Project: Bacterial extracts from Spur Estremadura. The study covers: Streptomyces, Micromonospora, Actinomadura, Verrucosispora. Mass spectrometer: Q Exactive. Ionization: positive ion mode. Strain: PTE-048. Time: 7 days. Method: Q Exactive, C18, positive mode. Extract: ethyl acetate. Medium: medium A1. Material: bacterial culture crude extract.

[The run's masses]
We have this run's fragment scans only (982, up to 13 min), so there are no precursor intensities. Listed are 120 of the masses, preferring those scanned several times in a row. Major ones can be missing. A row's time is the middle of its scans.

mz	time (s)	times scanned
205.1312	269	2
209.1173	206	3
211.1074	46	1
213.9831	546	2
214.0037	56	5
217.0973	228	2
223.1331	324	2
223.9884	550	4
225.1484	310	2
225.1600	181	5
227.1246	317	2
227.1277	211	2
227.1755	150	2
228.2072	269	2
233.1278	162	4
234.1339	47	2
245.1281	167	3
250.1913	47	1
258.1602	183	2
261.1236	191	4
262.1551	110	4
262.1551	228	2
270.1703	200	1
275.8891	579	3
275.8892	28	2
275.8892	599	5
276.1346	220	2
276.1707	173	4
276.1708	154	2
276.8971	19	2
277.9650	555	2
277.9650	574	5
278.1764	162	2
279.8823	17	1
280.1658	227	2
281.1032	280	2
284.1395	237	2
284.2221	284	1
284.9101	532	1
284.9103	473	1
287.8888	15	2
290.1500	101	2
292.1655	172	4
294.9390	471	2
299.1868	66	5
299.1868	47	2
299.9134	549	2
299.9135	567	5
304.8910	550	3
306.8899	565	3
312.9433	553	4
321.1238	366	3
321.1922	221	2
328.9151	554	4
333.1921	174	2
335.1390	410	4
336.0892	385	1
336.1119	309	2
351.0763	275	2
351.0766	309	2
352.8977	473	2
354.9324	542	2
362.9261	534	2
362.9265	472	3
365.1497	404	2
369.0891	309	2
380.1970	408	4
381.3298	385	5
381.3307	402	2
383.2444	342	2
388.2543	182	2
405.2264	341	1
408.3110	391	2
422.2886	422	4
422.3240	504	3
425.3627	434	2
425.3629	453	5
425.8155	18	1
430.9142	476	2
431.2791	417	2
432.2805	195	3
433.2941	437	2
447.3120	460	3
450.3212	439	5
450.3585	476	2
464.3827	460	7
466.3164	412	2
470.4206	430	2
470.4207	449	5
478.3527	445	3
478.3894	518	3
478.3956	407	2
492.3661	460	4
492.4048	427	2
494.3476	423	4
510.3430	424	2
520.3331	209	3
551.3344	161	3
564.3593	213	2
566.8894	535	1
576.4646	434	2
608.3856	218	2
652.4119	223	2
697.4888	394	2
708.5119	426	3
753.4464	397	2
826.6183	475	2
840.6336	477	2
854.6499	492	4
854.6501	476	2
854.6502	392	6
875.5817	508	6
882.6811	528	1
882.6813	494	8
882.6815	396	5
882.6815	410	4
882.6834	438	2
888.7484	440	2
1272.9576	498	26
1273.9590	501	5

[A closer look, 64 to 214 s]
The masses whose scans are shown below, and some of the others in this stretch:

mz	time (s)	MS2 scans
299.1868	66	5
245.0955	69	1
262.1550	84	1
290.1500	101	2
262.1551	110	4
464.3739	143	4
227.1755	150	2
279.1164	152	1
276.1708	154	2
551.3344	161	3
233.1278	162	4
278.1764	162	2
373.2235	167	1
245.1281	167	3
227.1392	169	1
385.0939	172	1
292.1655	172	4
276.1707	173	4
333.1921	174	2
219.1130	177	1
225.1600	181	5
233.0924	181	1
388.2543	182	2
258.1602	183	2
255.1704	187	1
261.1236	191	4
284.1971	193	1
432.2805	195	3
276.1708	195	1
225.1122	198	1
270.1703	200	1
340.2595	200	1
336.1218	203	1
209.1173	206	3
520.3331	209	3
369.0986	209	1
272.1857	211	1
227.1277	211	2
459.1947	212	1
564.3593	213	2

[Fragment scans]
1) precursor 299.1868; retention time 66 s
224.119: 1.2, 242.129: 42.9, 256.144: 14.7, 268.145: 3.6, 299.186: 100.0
Likely formula C17H22N4O ([M+H]+, ion C17H23N4O+).
Peaks: 242.129 = C14H16N3O+ (loss of C3H7N); 256.144 = C15H18N3O+ (loss of C2H5N); 268.145 = C16H18N3O+ (loss of CH5N); 299.186 = precursor

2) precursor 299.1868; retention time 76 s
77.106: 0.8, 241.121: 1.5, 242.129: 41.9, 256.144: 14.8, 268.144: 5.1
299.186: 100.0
Likely formula C17H22N4O ([M+H]+, ion C17H23N4O+).
Peaks: 242.129 = C14H16N3O+ (loss of C3H7N); 256.144 = C15H18N3O+ (loss of C2H5N); 268.144 = C16H18N3O+ (loss of CH5N); 299.186 = precursor

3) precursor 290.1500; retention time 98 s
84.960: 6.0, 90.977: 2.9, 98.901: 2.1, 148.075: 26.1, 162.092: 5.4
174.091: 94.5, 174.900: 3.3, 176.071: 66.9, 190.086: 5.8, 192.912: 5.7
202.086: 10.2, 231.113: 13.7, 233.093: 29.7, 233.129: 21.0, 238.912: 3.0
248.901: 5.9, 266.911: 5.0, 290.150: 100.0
Best ion formula, uncertain: C15H20N3O3+.
Peaks: 148.075 = C9H10NO+ (loss of C6H10N2O2); 162.092 = C10H12NO+ (loss of C5H8N2O2); 174.091 = C11H12NO+ (loss of C4H8N2O2); 176.071 = C10H10NO2+ (loss of C5H10N2O); 190.086 = C11H12NO2+ (loss of C4H8N2O); 202.086 = C12H12NO2+ (loss of C3H8N2O); 231.113 = C13H15N2O2+ (loss of C2H5NO); 233.093 = C12H13N2O3+ (loss of C3H7N); 233.129 = C13H17N2O2+ (loss of C2H3NO); 290.150 = precursor

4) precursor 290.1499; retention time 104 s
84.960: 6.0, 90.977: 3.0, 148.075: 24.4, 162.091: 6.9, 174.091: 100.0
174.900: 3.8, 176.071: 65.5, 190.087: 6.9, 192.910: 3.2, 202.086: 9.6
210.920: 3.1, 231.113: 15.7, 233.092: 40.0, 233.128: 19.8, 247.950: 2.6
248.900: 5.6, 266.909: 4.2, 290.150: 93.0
Best ion formula, uncertain: C15H20N3O3+. Likely class: Indoles and derivatives.
Ranked candidates for C15H19N3O3 [M+H]+: CNC(=O)Oc1ccc2c(c1)C1(C)CCN(C)C1N2C=O 18%; something else 82%
Peaks: 148.075 = C9H10NO+ (loss of C6H10N2O2); 162.091 = C10H12NO+ (loss of C5H8N2O2); 174.091 = C11H12NO+ (loss of C4H8N2O2); 176.071 = C10H10NO2+ (loss of C5H10N2O); 190.087 = C11H12NO2+ (loss of C4H8N2O); 202.086 = C12H12NO2+ (loss of C3H8N2O); 231.113 = C13H15N2O2+ (loss of C2H5NO); 233.092 = C12H13N2O3+ (loss of C3H7N); 233.128 = C13H17N2O2+ (loss of C2H3NO); 290.150 = precursor

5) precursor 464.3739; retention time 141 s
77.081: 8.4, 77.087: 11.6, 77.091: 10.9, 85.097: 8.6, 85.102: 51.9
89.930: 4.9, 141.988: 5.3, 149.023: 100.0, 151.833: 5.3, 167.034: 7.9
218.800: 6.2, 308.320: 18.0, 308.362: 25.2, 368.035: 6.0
Ion formula C28H50NO4+; adduct and structure open.
Peaks: 85.102 = C6H13+; 149.023 = C8H5O3+; 167.034 = C8H7O4+

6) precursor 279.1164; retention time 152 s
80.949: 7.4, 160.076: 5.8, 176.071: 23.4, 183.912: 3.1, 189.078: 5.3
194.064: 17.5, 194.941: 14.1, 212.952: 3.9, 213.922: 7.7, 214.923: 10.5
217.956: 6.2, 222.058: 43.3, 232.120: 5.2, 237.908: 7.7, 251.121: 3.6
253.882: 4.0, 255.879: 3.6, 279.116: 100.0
Tentative formulas, best first: C14H19N2O2S+, score 0.30. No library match.

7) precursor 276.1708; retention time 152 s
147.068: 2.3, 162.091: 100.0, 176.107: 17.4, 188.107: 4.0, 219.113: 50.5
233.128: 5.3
[M+H]+, C15H21N3O2, CN=C(O)Oc1ccc2c(c1)C1(C)CCN(C)C1N2C, Physostigmine [level 2].
Peaks: 162.091 = C10H12NO+ (loss of C5H10N2O); 176.107 = C11H14NO+ (loss of C4H8N2O); 188.107 = C12H14NO+ (loss of C3H8N2O); 219.113 = C12H15N2O2+ (loss of C3H7N); 233.128 = C13H17N2O2+ (loss of C2H5N)

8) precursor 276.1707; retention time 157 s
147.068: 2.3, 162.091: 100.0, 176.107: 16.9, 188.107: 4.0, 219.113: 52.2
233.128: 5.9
Putatively Physostigmine (C15H21N3O2, [M+H]+): N1(C)c2ccc(OC(O)=NC)cc2C2(C)CCN(C)C12.
Peaks: 162.091 = C10H12NO+ (loss of C5H10N2O); 176.107 = C11H14NO+ (loss of C4H8N2O); 188.107 = C12H14NO+ (loss of C3H8N2O); 219.113 = C12H15N2O2+ (loss of C3H7N); 233.128 = C13H17N2O2+ (loss of C2H5N)

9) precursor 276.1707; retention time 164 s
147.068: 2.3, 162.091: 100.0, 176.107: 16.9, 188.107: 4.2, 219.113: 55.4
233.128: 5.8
Ion formula C15H22N3O2+; adduct and structure open.
Peaks: 162.091 = C10H12NO+ (loss of C5H10N2O); 176.107 = C11H14NO+ (loss of C4H8N2O); 188.107 = C12H14NO+ (loss of C3H8N2O); 219.113 = C12H15N2O2+ (loss of C3H7N); 233.128 = C13H17N2O2+ (loss of C2H5N)

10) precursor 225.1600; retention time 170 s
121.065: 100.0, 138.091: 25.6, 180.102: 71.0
Ion formula C12H21N2O2+; adduct and structure open.
Ranked candidates for C12H17NO2 [M+NH4]+: C4 0 N-Acyl Tyramine, CCCC(=O)NCCc1ccc(O)cc1 20%; something else 80%
Peaks: 121.065 = C8H9O+ (loss of C4H12N2O); 138.091 = C8H12NO+ (loss of C4H9NO); 180.102 = C10H14NO2+ (loss of C2H7N)

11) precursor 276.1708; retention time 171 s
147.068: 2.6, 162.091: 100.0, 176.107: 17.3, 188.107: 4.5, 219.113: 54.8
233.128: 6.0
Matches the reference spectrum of Physostigmine. Formula C15H21N3O2, ion [M+H]+, structure CN=C(O)Oc1ccc2c(c1)C1(C)CCN(C)C1N2C.
Peaks: 162.091 = C10H12NO+ (loss of C5H10N2O); 176.107 = C11H14NO+ (loss of C4H8N2O); 188.107 = C12H14NO+ (loss of C3H8N2O); 219.113 = C12H15N2O2+ (loss of C3H7N); 233.128 = C13H17N2O2+ (loss of C2H5N)

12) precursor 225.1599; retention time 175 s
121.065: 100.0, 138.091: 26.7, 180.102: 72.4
Ion formula C12H21N2O2+; adduct and structure open.
Ranked candidates for C12H17NO2 [M+NH4]+: C4 0 N-Acyl Tyramine, CCCC(=O)NCCc1ccc(O)cc1 20%; something else 80%
Peaks: 121.065 = C8H9O+ (loss of C4H12N2O); 138.091 = C8H12NO+ (loss of C4H9NO); 180.102 = C10H14NO2+ (loss of C2H7N)

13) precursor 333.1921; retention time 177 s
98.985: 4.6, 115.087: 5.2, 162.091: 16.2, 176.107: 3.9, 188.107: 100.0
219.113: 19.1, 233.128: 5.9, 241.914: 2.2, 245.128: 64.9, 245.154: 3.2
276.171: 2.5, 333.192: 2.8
Ion formula C17H25N4O3+; adduct and structure open. This ion alone may not settle the call.
Peaks: 115.087 = C5H11N2O+; 162.091 = C10H12NO+ (loss of C7H13N3O2); 188.107 = C12H14NO+ (loss of C5H11N3O2); 219.113 = C12H15N2O2+ (loss of C5H10N2O); 245.128 = C14H17N2O2+ (loss of C3H8N2O); 333.192 = precursor

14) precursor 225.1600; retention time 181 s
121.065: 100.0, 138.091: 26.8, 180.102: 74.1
Ion formula C12H21N2O2+; adduct and structure open.
Peaks: 121.065 = C8H9O+ (loss of C4H12N2O); 138.091 = C8H12NO+ (loss of C4H9NO); 180.102 = C10H14NO2+ (loss of C2H7N)

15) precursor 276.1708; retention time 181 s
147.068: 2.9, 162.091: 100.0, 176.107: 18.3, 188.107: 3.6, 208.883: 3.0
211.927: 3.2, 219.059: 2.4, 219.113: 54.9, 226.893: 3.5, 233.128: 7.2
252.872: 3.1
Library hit: Physostigmine; C15H21N3O2; [M+H]+; CN=C(O)Oc1ccc2c(c1)C1(C)CCN(C)C1N2C.
Peaks: 162.091 = C10H12NO+ (loss of C5H10N2O); 176.107 = C11H14NO+ (loss of C4H8N2O); 188.107 = C12H14NO+ (loss of C3H8N2O); 219.113 = C12H15N2O2+ (loss of C3H7N); 233.128 = C13H17N2O2+ (loss of C2H5N)

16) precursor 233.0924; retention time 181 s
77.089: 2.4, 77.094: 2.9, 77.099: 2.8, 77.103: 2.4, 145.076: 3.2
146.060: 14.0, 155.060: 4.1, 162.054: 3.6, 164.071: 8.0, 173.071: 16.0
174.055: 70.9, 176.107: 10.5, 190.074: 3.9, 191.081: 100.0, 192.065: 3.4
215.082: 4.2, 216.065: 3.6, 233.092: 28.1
Likely formula C12H12N2O3 ([M+H]+, ion C12H13N2O3+).
Peaks: 146.060 = C9H8NO+ (loss of C3H5NO2); 155.060 = C10H7N2+ (loss of C2H6O3); 164.071 = C9H10NO2+ (loss of C3H3NO); 173.071 = C10H9N2O+ (loss of C2H4O2); 174.055 = C10H8NO2+ (loss of C2H5NO); 191.081 = C10H11N2O2+ (loss of C2H2O); 215.082 = C12H11N2O2+ (loss of H2O); 233.092 = precursor

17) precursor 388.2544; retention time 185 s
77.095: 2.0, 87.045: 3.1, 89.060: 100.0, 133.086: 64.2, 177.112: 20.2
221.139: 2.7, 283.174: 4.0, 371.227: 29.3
Best structure, with high confidence: Octaethylene glycol, OCCOCCOCCOCCOCCOCCOCCOCCO (C16H34O9, [M+NH4]+). Likely class: Organooxygen compounds.
Ranked candidates for C16H34O9 [M+NH4]+: Octaethylene glycol, OCCOCCOCCOCCOCCOCCOCCOCCO 91%; something else 9%
Peaks: 89.060 = C4H9O2+ (piece *CCOCCO); 133.086 = C6H13O3+ (piece *CCOCCOCCO); 177.112 = C8H17O4+ (piece *CCOCCOCCOCCO)

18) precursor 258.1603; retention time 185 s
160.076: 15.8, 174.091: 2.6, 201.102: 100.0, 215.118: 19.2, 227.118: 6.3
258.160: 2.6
Likely formula C15H19N3O ([M+H]+, ion C15H20N3O+).
Peaks: 160.076 = C10H10NO+ (loss of C5H10N2); 201.102 = C12H13N2O+ (loss of C3H7N); 215.118 = C13H15N2O+ (loss of C2H5N); 227.118 = C14H15N2O+ (loss of CH5N); 258.160 = precursor

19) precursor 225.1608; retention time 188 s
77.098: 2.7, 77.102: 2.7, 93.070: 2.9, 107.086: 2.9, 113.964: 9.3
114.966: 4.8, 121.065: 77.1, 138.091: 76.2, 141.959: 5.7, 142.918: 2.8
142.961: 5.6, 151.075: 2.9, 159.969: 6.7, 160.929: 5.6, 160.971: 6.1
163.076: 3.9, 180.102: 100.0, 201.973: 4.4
Ion formula C12H21N2O2+; adduct and structure open.
Peaks: 121.065 = C8H9O+ (loss of C4H12N2O); 138.091 = C8H12NO+ (loss of C4H9NO); 180.102 = C10H14NO2+ (loss of C2H7N)

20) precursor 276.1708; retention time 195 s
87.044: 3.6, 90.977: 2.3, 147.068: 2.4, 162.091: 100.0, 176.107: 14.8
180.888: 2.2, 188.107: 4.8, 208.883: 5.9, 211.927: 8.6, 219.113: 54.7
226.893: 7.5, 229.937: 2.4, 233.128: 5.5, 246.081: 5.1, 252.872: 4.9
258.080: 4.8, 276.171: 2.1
[M+H]+, C15H21N3O2, CN=C(O)Oc1ccc2c(c1)C1(C)CCN(C)C1N2C, Physostigmine [level 2].
Peaks: 162.091 = C10H12NO+ (loss of C5H10N2O); 176.107 = C11H14NO+ (loss of C4H8N2O); 188.107 = C12H14NO+ (loss of C3H8N2O); 219.113 = C12H15N2O2+ (loss of C3H7N); 233.128 = C13H17N2O2+ (loss of C2H5N); 276.171 = precursor

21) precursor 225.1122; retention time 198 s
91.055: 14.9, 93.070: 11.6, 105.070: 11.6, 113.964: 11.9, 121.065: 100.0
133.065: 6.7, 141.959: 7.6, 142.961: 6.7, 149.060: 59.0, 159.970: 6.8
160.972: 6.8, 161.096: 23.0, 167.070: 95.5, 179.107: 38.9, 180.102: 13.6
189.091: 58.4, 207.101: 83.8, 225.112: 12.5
Ion formula C12H17O4+; adduct and structure open.
Peaks: 91.055 = C7H7+ (loss of C5H10O4); 93.070 = C7H9+ (loss of C5H8O4); 105.070 = C8H9+ (loss of C4H8O4); 121.065 = C8H9O+ (loss of C4H8O3); 133.065 = C9H9O+ (loss of C3H8O3); 149.060 = C9H9O2+ (loss of C3H8O2); 161.096 = C11H13O+ (loss of CH2O2 + H2O); 167.070 = C9H11O3+ (loss of C3H6O); 179.107 = C11H15O2+ (loss of CH2O2); 189.091 = C12H13O2+ (loss of 2 H2O); 207.101 = C12H15O3+ (loss of H2O); 225.112 = precursor

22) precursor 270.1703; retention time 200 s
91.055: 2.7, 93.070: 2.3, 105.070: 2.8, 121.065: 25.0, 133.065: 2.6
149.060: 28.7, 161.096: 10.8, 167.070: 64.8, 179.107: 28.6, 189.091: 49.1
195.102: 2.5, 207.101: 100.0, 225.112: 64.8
Likely formula C14H20O4 ([M+NH4]+, ion C14H24NO4+).
Peaks: 121.065 = C8H9O+ (loss of C6H15NO3); 161.096 = C11H13O+; 167.070 = C9H11O3+ (loss of C5H13NO); 179.107 = C11H15O2+ (loss of C3H9NO2); 189.091 = C12H13O2+; 207.101 = C12H15O3+; 225.112 = C12H17O4+ (loss of C2H7N)

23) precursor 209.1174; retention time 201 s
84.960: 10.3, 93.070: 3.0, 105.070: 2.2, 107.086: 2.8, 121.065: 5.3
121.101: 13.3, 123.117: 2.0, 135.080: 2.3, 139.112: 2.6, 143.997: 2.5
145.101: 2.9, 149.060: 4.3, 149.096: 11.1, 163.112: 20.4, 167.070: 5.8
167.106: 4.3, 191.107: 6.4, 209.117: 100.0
Ion formula C12H17O3+; adduct and structure open.
Peaks: 93.070 = C7H9+ (loss of C5H8O3); 105.070 = C8H9+ (loss of C4H8O3); 107.086 = C8H11+ (loss of C4H6O3); 121.065 = C8H9O+ (loss of C4H8O2); 121.101 = C9H13+ (loss of C3H4O3); 123.117 = C9H15+ (loss of C3H2O3); 135.080 = C9H11O+ (loss of C3H6O2); 139.112 = C9H15O+ (loss of C3H2O2); 145.101 = C11H13+ (loss of CH2O2 + H2O); 149.060 = C9H9O2+ (loss of C3H8O); 149.096 = C10H13O+ (loss of C2H4O2); 163.112 = C11H15O+ (loss of CH2O2); 167.070 = C9H11O3+ (loss of C3H6); 167.106 = C10H15O2+ (loss of C2H2O); 191.107 = C12H15O2+ (loss of H2O); 209.117 = precursor

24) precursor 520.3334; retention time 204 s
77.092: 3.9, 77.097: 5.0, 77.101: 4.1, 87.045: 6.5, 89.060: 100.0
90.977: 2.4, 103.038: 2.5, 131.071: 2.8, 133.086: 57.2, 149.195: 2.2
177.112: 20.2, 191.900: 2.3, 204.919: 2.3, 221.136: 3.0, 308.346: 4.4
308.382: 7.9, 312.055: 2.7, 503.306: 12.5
Best structure, with high confidence: undecaethylene glycol, OCCOCCOCCOCCOCCOCCOCCOCCOCCOCCOCCO (C22H46O12, [M+NH4]+). Likely class: Organooxygen compounds.
Ranked candidates for C22H46O12 [M+NH4]+: undecaethylene glycol, OCCOCCOCCOCCOCCOCCOCCOCCOCCOCCOCCO 94%; something else 6%
Peaks: 87.045 = C4H7O2+; 89.060 = C4H9O2+ (piece *CCOCCO); 133.086 = C6H13O3+ (piece *CCOCCOCCO); 177.112 = C8H17O4+ (piece *CCOCCOCCOCCO)

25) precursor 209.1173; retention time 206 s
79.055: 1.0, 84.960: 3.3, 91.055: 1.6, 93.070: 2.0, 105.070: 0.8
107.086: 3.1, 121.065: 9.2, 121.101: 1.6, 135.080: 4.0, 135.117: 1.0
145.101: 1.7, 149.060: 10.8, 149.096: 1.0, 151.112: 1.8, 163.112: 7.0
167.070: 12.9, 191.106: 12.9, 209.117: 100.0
Ion formula C12H17O3+; adduct and structure open.
Peaks: 79.055 = C6H7+ (loss of C6H10O3); 91.055 = C7H7+ (loss of C5H10O3); 93.070 = C7H9+ (loss of C5H8O3); 105.070 = C8H9+ (loss of C4H8O3); 107.086 = C8H11+ (loss of C4H6O3); 121.065 = C8H9O+ (loss of C4H8O2); 121.101 = C9H13+ (loss of C3H4O3); 135.080 = C9H11O+ (loss of C3H6O2); 135.117 = C10H15+ (loss of C2H2O3); 145.101 = C11H13+ (loss of CH2O2 + H2O); 149.060 = C9H9O2+ (loss of C3H8O); 149.096 = C10H13O+ (loss of C2H4O2); 151.112 = C10H15O+ (loss of C2H2O2); 163.112 = C11H15O+ (loss of CH2O2); 167.070 = C9H11O3+ (loss of C3H6); 191.106 = C12H15O2+ (loss of H2O); 209.117 = precursor

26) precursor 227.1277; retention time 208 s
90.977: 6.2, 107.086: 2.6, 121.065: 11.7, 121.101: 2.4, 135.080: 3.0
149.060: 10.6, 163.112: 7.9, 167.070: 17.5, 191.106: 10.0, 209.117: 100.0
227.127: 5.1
Ion formula C12H19O4+; adduct and structure open.
Peaks: 121.065 = C8H9O+ (loss of C4H10O3); 149.060 = C9H9O2+; 163.112 = C11H15O+ (loss of CH2O2 + H2O); 167.070 = C9H11O3+ (loss of C3H8O); 191.106 = C12H15O2+ (loss of 2 H2O); 209.117 = C12H17O3+ (loss of H2O); 227.127 = precursor

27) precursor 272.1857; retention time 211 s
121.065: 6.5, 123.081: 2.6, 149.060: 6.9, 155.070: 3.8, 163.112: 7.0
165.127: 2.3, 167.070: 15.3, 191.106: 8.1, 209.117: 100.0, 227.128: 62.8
Likely formula C14H22O4 ([M+NH4]+, ion C14H26NO4+).
Peaks: 121.065 = C8H9O+; 149.060 = C9H9O2+; 163.112 = C11H15O+; 191.106 = C12H15O2+; 209.117 = C12H17O3+; 227.128 = C12H19O4+ (loss of C2H7N)

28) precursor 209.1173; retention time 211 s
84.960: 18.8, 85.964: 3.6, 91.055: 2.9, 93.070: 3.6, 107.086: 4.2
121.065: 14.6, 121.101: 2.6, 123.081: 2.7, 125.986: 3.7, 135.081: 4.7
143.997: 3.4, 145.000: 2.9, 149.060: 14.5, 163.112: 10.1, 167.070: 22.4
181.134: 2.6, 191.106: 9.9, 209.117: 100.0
Likely formula C12H16O3 ([M+H]+, ion C12H17O3+).
Peaks: 91.055 = C7H7+ (loss of C5H10O3); 93.070 = C7H9+ (loss of C5H8O3); 107.086 = C8H11+ (loss of C4H6O3); 121.065 = C8H9O+ (loss of C4H8O2); 121.101 = C9H13+ (loss of C3H4O3); 123.081 = C8H11O+ (loss of C4H6O2); 135.081 = C9H11O+ (loss of C3H6O2); 149.060 = C9H9O2+ (loss of C3H8O); 163.112 = C11H15O+ (loss of CH2O2); 167.070 = C9H11O3+ (loss of C3H6); 191.106 = C12H15O2+ (loss of H2O); 209.117 = precursor

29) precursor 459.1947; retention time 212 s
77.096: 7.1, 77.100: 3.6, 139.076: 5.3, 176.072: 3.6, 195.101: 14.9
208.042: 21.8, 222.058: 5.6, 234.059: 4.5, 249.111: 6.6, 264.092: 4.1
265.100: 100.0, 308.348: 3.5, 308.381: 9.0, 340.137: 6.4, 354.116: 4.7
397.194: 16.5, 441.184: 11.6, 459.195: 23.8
Mass differences fit H2O to 441.184. By mass alone: 139.076 C8H11O2+. No formula scored well. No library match.

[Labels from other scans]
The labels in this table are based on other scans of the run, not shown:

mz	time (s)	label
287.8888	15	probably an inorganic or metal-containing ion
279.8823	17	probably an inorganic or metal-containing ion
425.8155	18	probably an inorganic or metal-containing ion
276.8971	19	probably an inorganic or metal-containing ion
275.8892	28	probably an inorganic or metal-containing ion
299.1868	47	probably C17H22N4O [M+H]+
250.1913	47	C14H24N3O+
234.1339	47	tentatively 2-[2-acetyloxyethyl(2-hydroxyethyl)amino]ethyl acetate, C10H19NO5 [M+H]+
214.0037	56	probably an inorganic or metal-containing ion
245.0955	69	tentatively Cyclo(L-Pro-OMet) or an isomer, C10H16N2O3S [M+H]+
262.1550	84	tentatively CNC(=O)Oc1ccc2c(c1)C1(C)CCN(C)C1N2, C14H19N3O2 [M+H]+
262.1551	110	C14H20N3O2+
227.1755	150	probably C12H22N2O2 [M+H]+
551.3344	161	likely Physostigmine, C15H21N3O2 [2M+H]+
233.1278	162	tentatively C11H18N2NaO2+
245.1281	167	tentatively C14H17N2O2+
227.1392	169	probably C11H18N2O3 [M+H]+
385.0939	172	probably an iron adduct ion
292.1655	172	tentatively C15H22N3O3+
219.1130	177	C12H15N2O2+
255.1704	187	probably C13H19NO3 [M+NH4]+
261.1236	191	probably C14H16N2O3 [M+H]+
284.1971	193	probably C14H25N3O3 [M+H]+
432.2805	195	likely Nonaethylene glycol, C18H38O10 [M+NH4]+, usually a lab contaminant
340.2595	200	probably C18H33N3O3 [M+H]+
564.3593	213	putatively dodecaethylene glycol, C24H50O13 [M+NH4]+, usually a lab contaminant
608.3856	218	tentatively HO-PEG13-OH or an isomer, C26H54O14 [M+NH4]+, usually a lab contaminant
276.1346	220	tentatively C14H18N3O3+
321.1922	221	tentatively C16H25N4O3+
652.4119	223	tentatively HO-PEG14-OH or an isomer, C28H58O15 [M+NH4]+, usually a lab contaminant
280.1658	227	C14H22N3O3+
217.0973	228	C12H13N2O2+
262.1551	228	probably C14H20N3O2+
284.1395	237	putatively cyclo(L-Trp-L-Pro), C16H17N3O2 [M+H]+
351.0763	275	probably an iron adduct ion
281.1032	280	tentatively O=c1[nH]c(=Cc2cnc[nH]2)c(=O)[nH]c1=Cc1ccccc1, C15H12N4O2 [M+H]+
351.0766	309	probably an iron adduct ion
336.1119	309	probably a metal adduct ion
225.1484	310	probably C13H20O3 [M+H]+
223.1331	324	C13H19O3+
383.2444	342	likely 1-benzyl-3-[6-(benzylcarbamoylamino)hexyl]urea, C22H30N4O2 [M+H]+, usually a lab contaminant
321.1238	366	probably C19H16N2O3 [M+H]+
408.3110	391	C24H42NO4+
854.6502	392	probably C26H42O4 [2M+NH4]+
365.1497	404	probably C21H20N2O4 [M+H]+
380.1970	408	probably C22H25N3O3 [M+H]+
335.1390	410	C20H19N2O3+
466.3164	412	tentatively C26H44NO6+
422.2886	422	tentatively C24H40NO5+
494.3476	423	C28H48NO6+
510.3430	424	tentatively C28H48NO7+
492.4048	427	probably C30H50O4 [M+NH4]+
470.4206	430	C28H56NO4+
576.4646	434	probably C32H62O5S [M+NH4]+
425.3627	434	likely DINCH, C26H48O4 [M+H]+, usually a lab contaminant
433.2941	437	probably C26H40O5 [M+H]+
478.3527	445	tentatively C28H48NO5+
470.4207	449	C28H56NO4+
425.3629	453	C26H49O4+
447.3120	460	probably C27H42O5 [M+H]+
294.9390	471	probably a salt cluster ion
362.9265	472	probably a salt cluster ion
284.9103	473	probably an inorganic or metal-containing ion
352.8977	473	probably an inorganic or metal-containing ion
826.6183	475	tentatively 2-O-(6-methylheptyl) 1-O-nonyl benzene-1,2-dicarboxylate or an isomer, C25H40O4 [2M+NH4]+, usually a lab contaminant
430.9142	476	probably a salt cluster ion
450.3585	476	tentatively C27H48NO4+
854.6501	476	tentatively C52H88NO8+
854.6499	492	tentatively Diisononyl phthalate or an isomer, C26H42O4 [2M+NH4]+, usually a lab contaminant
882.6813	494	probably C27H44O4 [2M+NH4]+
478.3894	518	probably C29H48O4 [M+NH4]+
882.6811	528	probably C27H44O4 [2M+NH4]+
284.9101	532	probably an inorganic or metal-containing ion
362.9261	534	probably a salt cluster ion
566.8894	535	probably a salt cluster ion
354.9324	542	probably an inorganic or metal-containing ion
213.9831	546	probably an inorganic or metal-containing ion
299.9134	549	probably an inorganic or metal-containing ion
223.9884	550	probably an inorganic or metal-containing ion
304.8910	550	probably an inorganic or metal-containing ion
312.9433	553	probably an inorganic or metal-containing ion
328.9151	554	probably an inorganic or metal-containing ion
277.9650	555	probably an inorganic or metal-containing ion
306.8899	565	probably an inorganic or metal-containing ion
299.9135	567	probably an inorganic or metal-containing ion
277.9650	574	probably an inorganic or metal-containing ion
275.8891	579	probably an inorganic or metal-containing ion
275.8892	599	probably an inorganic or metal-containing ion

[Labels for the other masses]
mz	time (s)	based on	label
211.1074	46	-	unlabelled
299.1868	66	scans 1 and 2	probably C17H22N4O [M+H]+
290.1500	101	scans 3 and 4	tentatively C15H20N3O3+
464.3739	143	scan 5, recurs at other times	C28H50NO4+ (perhaps background, or a peak's tail)
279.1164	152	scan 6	unlabelled
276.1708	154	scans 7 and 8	putatively Physostigmine, C15H21N3O2 [M+H]+
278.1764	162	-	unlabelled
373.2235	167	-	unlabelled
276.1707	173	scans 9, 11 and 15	putatively Physostigmine, C15H21N3O2 [M+H]+
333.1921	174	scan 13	probably C17H25N4O3+
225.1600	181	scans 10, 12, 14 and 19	C12H21N2O2+
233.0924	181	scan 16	probably C12H12N2O3 [M+H]+
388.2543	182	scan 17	Octaethylene glycol, C16H34O9 [M+NH4]+, usually a lab contaminant
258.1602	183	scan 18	probably C15H19N3O [M+H]+
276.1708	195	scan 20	putatively Physostigmine, C15H21N3O2 [M+H]+
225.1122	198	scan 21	C12H17O4+
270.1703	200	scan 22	probably C14H20O4 [M+NH4]+
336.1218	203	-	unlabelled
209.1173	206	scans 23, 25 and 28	probably C12H16O3 [M+H]+
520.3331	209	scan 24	undecaethylene glycol, C22H46O12 [M+NH4]+, usually a lab contaminant
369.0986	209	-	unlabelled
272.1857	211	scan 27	probably C14H22O4 [M+NH4]+
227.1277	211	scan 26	C12H19O4+
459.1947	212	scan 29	unlabelled
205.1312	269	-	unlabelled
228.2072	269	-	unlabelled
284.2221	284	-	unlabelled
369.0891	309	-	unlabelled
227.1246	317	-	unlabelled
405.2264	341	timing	probably [M+Na]+ of the molecule that gives 383.2444 (C22H30N4O2), usually a lab contaminant
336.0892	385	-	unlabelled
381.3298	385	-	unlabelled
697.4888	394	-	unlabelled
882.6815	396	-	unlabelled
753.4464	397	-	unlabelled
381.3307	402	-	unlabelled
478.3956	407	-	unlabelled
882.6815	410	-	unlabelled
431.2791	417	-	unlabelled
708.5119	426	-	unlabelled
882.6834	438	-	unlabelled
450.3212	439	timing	probably [M+NH4]+ of the molecule that gives 433.2941 (C26H40O5)
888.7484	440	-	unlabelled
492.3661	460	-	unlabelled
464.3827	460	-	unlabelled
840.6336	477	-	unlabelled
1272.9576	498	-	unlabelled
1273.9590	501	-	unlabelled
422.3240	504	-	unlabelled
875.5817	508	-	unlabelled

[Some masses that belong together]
- At 342 s, 2 masses probably come from one molecule, likely 1-benzyl-3-[6-(benzylcarbamoylamino)hexyl]urea (C22H30N4O2), usually a lab contaminant: 383.2444 [M+H]+ and 405.2264 [M+Na]+.
- At 437 s, 2 masses probably come from one molecule, C26H40O5: 433.2941 [M+H]+ and 450.3212 [M+NH4]+.